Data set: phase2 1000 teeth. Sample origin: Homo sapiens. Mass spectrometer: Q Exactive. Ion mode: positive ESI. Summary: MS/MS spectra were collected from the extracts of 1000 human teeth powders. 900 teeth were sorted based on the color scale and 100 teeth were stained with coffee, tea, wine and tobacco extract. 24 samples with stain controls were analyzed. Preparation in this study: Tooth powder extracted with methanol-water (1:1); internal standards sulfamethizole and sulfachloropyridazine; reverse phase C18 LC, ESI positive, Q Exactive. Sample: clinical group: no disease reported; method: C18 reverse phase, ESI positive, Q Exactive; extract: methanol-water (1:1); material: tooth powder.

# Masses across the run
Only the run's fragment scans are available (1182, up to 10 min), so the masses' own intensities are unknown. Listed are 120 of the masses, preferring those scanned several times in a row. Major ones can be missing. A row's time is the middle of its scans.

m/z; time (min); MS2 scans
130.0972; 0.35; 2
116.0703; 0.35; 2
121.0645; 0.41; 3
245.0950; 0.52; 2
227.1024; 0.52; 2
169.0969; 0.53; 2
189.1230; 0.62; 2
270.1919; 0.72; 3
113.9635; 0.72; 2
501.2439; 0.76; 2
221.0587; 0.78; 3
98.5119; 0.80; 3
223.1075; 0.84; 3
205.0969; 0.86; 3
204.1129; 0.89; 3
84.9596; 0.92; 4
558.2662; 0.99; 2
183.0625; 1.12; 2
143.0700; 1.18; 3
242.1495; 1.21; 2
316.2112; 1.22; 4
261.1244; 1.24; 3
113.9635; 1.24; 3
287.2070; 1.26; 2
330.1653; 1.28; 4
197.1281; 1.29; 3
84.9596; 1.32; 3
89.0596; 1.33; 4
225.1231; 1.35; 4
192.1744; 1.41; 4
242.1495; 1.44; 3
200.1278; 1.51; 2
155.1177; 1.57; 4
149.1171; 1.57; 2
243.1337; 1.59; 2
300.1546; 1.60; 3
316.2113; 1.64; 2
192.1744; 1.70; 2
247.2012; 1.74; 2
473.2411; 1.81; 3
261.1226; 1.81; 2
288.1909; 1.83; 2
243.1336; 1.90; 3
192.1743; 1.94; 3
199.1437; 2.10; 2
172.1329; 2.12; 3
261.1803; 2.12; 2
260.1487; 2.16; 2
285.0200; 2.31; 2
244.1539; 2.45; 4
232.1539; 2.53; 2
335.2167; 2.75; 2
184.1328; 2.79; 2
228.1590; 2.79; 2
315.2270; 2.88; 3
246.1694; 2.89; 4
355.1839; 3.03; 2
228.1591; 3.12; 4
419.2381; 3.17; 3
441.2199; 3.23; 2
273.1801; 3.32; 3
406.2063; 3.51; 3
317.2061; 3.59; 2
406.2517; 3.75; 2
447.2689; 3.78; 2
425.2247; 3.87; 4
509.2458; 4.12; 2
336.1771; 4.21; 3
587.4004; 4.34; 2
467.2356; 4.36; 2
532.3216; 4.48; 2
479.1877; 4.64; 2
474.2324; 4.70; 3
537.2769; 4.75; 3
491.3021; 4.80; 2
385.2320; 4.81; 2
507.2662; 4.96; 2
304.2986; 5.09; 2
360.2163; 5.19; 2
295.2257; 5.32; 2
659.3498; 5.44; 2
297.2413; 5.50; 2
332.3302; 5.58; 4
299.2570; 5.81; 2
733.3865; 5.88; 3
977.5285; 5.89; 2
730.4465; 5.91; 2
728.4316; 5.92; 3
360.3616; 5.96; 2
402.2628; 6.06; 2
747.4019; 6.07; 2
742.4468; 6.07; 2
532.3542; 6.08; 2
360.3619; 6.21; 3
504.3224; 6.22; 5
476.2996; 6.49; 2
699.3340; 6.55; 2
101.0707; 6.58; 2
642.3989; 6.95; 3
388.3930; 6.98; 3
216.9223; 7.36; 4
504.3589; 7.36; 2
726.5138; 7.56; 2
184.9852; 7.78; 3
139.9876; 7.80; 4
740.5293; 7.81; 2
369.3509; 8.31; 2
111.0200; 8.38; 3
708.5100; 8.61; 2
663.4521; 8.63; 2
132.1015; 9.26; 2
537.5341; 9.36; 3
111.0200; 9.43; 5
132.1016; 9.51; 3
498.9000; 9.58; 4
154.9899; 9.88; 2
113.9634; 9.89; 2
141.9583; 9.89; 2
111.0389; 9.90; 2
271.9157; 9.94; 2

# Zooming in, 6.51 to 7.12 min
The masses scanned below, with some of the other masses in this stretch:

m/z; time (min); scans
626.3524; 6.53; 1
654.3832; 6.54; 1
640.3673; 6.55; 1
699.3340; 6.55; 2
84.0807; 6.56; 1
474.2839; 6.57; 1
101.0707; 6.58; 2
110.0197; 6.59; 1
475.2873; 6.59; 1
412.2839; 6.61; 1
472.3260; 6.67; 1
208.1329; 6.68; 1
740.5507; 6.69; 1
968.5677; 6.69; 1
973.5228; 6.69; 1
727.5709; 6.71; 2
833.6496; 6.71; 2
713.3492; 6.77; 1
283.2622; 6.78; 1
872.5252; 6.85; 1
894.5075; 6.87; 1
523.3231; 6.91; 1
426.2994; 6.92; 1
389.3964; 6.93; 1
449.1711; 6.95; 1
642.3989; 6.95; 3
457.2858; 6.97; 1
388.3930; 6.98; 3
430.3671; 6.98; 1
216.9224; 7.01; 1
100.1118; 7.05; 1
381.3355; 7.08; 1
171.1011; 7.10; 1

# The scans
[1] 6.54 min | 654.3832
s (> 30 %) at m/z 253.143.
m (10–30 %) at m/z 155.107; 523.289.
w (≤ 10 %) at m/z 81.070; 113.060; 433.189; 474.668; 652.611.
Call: Ranked ion formulas (unconfirmed): C34H56NO11+, score 0.63. If right, neutral C34H52O11, [M+NH4]+. Assuming C34H56NO11+: fragments: 523.289 C28H43O9+, 253.143 C14H21O4+, 155.107 C9H15O2+, 113.060 C6H9O2+, 81.070 C6H9+.

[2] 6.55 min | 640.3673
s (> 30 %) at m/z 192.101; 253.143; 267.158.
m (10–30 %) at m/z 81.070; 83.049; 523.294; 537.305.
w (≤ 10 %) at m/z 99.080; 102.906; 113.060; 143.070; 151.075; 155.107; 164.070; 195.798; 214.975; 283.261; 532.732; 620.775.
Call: Ranked ion formulas (unconfirmed): C33H54NO11+, score 0.68. If right, neutral C33H50O11, [M+NH4]+. Assuming C33H54NO11+: fragment formulas: 537.305 C29H45O9+, 267.158 C15H23O4+, 253.143 C14H21O4+, 192.101 C11H14NO2+, 164.070 C9H10NO2+, 151.075 C9H11O2+, 143.070 C7H11O3+, 113.060 C6H9O2+, 99.080 C6H11O+, 83.049 C5H7O+, 81.070 C6H9+.

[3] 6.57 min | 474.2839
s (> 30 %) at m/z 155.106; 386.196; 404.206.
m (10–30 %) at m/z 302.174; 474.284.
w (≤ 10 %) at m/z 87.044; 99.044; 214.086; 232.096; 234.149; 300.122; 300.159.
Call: Tentative composition C27H40NO6+.
Assigned peaks:
  m/z 99.044 C5H7O2+
  m/z 155.106 C9H15O2+
  m/z 232.096 C13H14NO3+
  m/z 234.149 C14H20NO2+
  m/z 300.159 C18H22NO3+
  m/z 302.174 C18H24NO3+
  m/z 386.196 C22H28NO5+ (C5H12O lost)
  m/z 404.206 C22H30NO6+ (C5H10 lost)
  m/z 474.284 C27H40NO6+ precursor

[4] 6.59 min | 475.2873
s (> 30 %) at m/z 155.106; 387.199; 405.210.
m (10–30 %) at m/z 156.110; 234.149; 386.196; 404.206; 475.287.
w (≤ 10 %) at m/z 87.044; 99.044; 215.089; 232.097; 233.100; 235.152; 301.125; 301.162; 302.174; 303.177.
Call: Small ions: 155.106 C9H15O2+, 99.044 C5H7O2+.

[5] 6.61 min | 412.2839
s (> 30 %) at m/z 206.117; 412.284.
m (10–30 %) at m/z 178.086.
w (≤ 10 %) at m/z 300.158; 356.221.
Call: Ion C26H38NO3+, likely [M+H]+ of C26H37NO3; structure open.
Assigned peaks:
  m/z 178.086 C10H12NO2+
  m/z 206.117 C12H16NO2+
  m/z 356.221 C22H30NO3+ (C4H8 lost)
  m/z 412.284 C26H38NO3+ precursor

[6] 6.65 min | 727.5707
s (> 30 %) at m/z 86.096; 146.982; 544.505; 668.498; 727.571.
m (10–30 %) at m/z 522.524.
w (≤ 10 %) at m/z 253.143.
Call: Ion C39H81N2NaO6P+, likely [M+Na]+ of C39H81N2O6P; structure open.
Assigned peaks:
  m/z 86.096 C5H12N+
  m/z 146.982 C2H5NaO4P+
  m/z 522.524 C34H68NO2+
  m/z 544.505 C34H67NNaO2+
  m/z 668.498 C36H72NNaO6P+ (C3H9N lost)
  m/z 727.571 C39H81N2NaO6P+ precursor

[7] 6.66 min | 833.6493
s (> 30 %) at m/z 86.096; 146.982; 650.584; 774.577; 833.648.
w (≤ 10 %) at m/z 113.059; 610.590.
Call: Ion C47H91N2NaO6P+, likely [M+Na]+ of C47H91N2O6P; structure open.
Assigned peaks:
  m/z 86.096 C5H12N+
  m/z 146.982 C2H5NaO4P+
  m/z 774.577 C44H82NNaO6P+ (C3H9N lost)
  m/z 833.648 C47H91N2NaO6P+ precursor

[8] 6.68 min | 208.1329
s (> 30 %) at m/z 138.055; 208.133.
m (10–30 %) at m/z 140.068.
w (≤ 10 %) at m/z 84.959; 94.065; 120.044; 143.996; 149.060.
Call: Composition C12H18NO2+; not identified further.
Assigned peaks:
  m/z 94.065 C6H8N+
  m/z 120.044 C7H6NO+ (C5H12O lost)
  m/z 138.055 C7H8NO2+ (C5H10 lost)
  m/z 208.133 C12H18NO2+ precursor

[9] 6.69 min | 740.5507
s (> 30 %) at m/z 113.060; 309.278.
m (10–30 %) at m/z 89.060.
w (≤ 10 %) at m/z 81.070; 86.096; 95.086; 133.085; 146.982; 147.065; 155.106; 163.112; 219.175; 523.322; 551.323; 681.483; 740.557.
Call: Ion C38H78NO12+, likely [M+NH4]+ of C38H74O12; structure open.
Assigned peaks:
  m/z 81.070 C6H9+
  m/z 89.060 C4H9O2+
  m/z 113.060 C6H9O2+
  m/z 133.085 C6H13O3+
  m/z 155.106 C9H15O2+
  m/z 163.112 C11H15O+
  m/z 309.278 C20H37O2+
  m/z 740.557 C38H78NO12+ precursor
Ranked candidates for C38H74O12 [M+NH4]+:
  CCCCCCCCC=CCCCCCCCC(=O)OCCOCCOCCOCCOCCOCCOCCOCCOCCOCCO (in silico), p=22%
  none of these, p=78%

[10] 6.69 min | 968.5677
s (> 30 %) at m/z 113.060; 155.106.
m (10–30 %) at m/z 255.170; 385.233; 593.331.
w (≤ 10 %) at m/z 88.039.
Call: Small ions: 155.106 C9H15O2+, 113.060 C6H9O2+.

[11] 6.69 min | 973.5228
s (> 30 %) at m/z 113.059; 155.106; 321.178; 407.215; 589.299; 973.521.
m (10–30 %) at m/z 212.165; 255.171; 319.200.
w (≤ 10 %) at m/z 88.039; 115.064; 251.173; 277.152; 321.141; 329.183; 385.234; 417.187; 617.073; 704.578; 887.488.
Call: Small ions: 155.106 C9H15O2+, 113.059 C6H9O2+, 88.039 C3H6NO2+.

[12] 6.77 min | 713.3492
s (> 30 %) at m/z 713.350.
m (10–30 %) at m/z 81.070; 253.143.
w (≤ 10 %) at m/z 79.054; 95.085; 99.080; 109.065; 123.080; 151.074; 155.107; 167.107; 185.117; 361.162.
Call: Ion C37H54NaO12+, likely [M+Na]+ of C37H54O12; structure open. Another ion of the same compound would help confirm this.
Assigned peaks:
  m/z 79.054 C6H7+
  m/z 81.070 C6H9+
  m/z 95.085 C7H11+
  m/z 99.080 C6H11O+
  m/z 109.065 C7H9O+
  m/z 123.080 C8H11O+
  m/z 151.074 C9H11O2+
  m/z 167.107 C10H15O2+
  m/z 185.117 C10H17O3+
  m/z 253.143 C14H21O4+
  m/z 361.162 C18H26NaO6+
  m/z 713.350 C37H54NaO12+ precursor

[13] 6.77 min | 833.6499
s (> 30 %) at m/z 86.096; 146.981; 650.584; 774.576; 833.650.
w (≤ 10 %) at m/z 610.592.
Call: Ion C47H91N2NaO6P+, likely [M+Na]+ of C47H91N2O6P; structure open.
Assigned peaks:
  m/z 86.096 C5H12N+
  m/z 146.981 C2H5NaO4P+
  m/z 610.592 C42H76NO+
  m/z 774.576 C44H82NNaO6P+ (C3H9N lost)
  m/z 833.650 C47H91N2NaO6P+ precursor

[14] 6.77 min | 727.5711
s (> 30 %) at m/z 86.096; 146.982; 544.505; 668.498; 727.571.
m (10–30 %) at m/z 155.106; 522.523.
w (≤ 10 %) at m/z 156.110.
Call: Ion C39H81N2NaO6P+, likely [M+Na]+ of C39H81N2O6P; structure open.
Assigned peaks:
  m/z 86.096 C5H12N+
  m/z 146.982 C2H5NaO4P+
  m/z 155.106 C9H15O2+
  m/z 522.523 C34H68NO2+
  m/z 544.505 C34H67NNaO2+
  m/z 668.498 C36H72NNaO6P+ (C3H9N lost)
  m/z 727.571 C39H81N2NaO6P+ precursor

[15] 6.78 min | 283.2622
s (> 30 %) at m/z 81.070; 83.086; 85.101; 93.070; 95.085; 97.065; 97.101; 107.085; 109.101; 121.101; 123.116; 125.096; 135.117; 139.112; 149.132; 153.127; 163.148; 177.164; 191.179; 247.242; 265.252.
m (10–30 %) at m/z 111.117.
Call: Composition C18H35O2+; not identified further.
Assigned peaks:
  m/z 81.070 C6H9+
  m/z 83.086 C6H11+
  m/z 85.101 C6H13+
  m/z 93.070 C7H9+
  m/z 95.085 C7H11+
  m/z 97.065 C6H9O+
  m/z 97.101 C7H13+
  m/z 107.085 C8H11+
  m/z 109.101 C8H13+
  m/z 111.117 C8H15+
  m/z 121.101 C9H13+
  m/z 123.116 C9H15+
  m/z 125.096 C8H13O+
  m/z 135.117 C10H15+
  m/z 139.112 C9H15O+
  m/z 149.132 C11H17+
  m/z 153.127 C10H17O+
  m/z 247.242 C18H31+ (2 H2O lost)
  m/z 265.252 C18H33O+ (H2O lost)

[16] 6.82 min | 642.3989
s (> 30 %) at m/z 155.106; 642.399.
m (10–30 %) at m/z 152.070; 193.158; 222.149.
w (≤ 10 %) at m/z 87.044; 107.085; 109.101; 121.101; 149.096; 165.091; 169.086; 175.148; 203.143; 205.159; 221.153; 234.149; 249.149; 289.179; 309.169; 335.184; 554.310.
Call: Tentative composition C37H56NO8+.
Assigned peaks:
  m/z 121.101 C9H13+
  m/z 152.070 C8H10NO2+
  m/z 155.106 C9H15O2+
  m/z 165.091 C10H13O2+
  m/z 169.086 C9H13O3+
  m/z 193.158 C13H21O+
  m/z 221.153 C14H21O2+
  m/z 222.149 C13H20NO2+
  m/z 234.149 C14H20NO2+
  m/z 249.149 C15H21O3+
  m/z 309.169 C17H25O5+
  m/z 554.310 C32H44NO7+ (C5H12O lost)
  m/z 642.399 C37H56NO8+ precursor

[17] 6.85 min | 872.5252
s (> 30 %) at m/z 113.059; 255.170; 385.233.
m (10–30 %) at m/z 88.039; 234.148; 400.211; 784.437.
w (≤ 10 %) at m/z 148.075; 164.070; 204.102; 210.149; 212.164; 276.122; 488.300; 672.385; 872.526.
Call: Small ions: 113.059 C6H9O2+, 88.039 C3H6NO2+.

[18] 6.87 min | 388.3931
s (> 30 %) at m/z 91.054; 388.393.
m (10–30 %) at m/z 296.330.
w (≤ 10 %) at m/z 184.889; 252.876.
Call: [M]+ of C27H50N: N-Benzyldimethylstearyl ammonium, CCCCCCCCCCCCCCCCCC[N+](C)(C)Cc1ccccc1, or an isomer much like it.
Assigned peaks:
  m/z 91.054 C7H7+
  m/z 296.330 C20H42N+ (C7H8 lost)
  m/z 388.393 C27H50N+ precursor

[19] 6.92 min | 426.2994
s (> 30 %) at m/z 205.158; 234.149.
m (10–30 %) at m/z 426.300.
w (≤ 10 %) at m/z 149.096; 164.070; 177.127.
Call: Ion C27H40NO3+, likely [M+H]+ of C27H39NO3; structure open. Likely class: Benzene and substituted derivatives.
Assigned peaks:
  m/z 164.070 C9H10NO2+
  m/z 177.127 C12H17O+
  m/z 205.158 C14H21O+
  m/z 234.149 C14H20NO2+
  m/z 426.300 C27H40NO3+ precursor

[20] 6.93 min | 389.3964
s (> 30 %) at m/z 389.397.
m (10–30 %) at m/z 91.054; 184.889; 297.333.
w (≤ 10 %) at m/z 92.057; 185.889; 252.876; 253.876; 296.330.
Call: Composition C27H50N+; not identified further. The selected precursor is its M+1 isotope peak.

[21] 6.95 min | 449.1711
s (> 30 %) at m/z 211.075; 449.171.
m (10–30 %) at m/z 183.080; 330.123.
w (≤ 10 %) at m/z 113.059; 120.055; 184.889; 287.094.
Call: Unassigned.

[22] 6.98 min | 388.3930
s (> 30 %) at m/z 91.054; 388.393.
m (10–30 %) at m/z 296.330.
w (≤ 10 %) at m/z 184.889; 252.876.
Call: [M]+ of C27H50N: N-Benzyldimethylstearyl ammonium, CCCCCCCCCCCCCCCCCC[N+](C)(C)Cc1ccccc1, or an isomer much like it. Likely class: Benzene and substituted derivatives.
Assigned peaks:
  m/z 91.054 C7H7+
  m/z 296.330 C20H42N+ (C7H8 lost)
  m/z 388.393 C27H50N+ precursor

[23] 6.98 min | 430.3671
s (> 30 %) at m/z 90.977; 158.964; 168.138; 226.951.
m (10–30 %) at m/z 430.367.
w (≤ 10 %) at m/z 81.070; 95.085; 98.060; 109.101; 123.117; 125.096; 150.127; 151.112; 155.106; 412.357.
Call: Composition C28H48NO2+; not identified further.

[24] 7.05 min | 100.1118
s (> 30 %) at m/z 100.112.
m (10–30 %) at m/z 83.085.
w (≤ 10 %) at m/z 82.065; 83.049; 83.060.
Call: Composition C6H14N+; not identified further.
Assigned peaks:
  m/z 83.085 C6H11+ (NH3 lost)
  m/z 100.112 C6H14N+ precursor

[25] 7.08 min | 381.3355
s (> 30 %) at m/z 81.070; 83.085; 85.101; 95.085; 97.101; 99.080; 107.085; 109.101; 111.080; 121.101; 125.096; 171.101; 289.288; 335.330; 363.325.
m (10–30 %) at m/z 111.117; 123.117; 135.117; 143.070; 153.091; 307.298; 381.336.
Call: Composition C24H45O3+; not identified further.
Assigned peaks:
  m/z 81.070 C6H9+
  m/z 83.085 C6H11+
  m/z 85.101 C6H13+
  m/z 95.085 C7H11+
  m/z 97.101 C7H13+
  m/z 99.080 C6H11O+
  m/z 107.085 C8H11+
  m/z 109.101 C8H13+
  m/z 111.080 C7H11O+
  m/z 111.117 C8H15+
  m/z 121.101 C9H13+
  m/z 123.117 C9H15+
  m/z 125.096 C8H13O+
  m/z 135.117 C10H15+
  m/z 143.070 C7H11O3+
  m/z 153.091 C9H13O2+
  m/z 171.101 C9H15O3+
  m/z 289.288 C21H37+ (C3H8O3 lost)
  m/z 307.298 C21H39O+ (C3H6O2 lost)
  m/z 335.330 C23H43O+ (CH2O2 lost)
  m/z 363.325 C24H43O2+ (H2O lost)
  m/z 381.336 C24H45O3+ precursor

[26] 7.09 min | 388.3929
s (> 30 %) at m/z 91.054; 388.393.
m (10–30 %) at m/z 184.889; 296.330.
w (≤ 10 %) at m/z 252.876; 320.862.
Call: [M]+ of C27H50N: N-Benzyldimethylstearyl ammonium, CCCCCCCCCCCCCCCCCC[N+](C)(C)Cc1ccccc1, or an isomer much like it. Likely class: Benzene and substituted derivatives.
Assigned peaks:
  m/z 91.054 C7H7+
  m/z 296.330 C20H42N+ (C7H8 lost)
  m/z 388.393 C27H50N+ precursor

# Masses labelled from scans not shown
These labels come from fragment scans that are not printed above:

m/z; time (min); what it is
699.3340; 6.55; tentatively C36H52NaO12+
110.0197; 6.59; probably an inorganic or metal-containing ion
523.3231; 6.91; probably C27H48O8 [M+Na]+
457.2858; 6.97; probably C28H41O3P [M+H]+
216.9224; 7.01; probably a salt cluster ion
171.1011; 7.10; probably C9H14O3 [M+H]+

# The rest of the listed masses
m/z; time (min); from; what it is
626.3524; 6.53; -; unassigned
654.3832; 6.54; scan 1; unassigned
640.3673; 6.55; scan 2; unassigned
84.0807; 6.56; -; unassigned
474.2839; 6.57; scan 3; tentatively C27H40NO6+
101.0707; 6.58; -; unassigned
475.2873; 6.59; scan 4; unassigned
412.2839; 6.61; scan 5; probably C26H37NO3 [M+H]+
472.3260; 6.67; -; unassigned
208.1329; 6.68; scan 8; C12H18NO2+
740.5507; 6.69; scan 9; probably C38H74O12 [M+NH4]+
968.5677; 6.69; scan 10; unassigned
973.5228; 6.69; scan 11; unassigned
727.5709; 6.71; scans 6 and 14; probably C39H81N2O6P [M+Na]+
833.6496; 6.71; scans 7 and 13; probably C47H91N2O6P [M+Na]+
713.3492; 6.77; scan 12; probably C37H54O12 [M+Na]+
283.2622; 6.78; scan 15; C18H35O2+
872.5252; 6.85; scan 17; unassigned
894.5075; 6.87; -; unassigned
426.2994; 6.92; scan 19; probably C27H39NO3 [M+H]+
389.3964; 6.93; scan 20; perhaps an isotope peak of C27H50N+
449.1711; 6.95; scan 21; unassigned
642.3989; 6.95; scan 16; tentatively C37H56NO8+
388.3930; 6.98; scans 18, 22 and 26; N-Benzyldimethylstearyl ammonium or an isomer, C27H50N [M]+, usually a lab contaminant
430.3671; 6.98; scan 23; probably C28H48NO2+
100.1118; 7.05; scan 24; C6H14N+
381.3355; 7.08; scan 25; C24H45O3+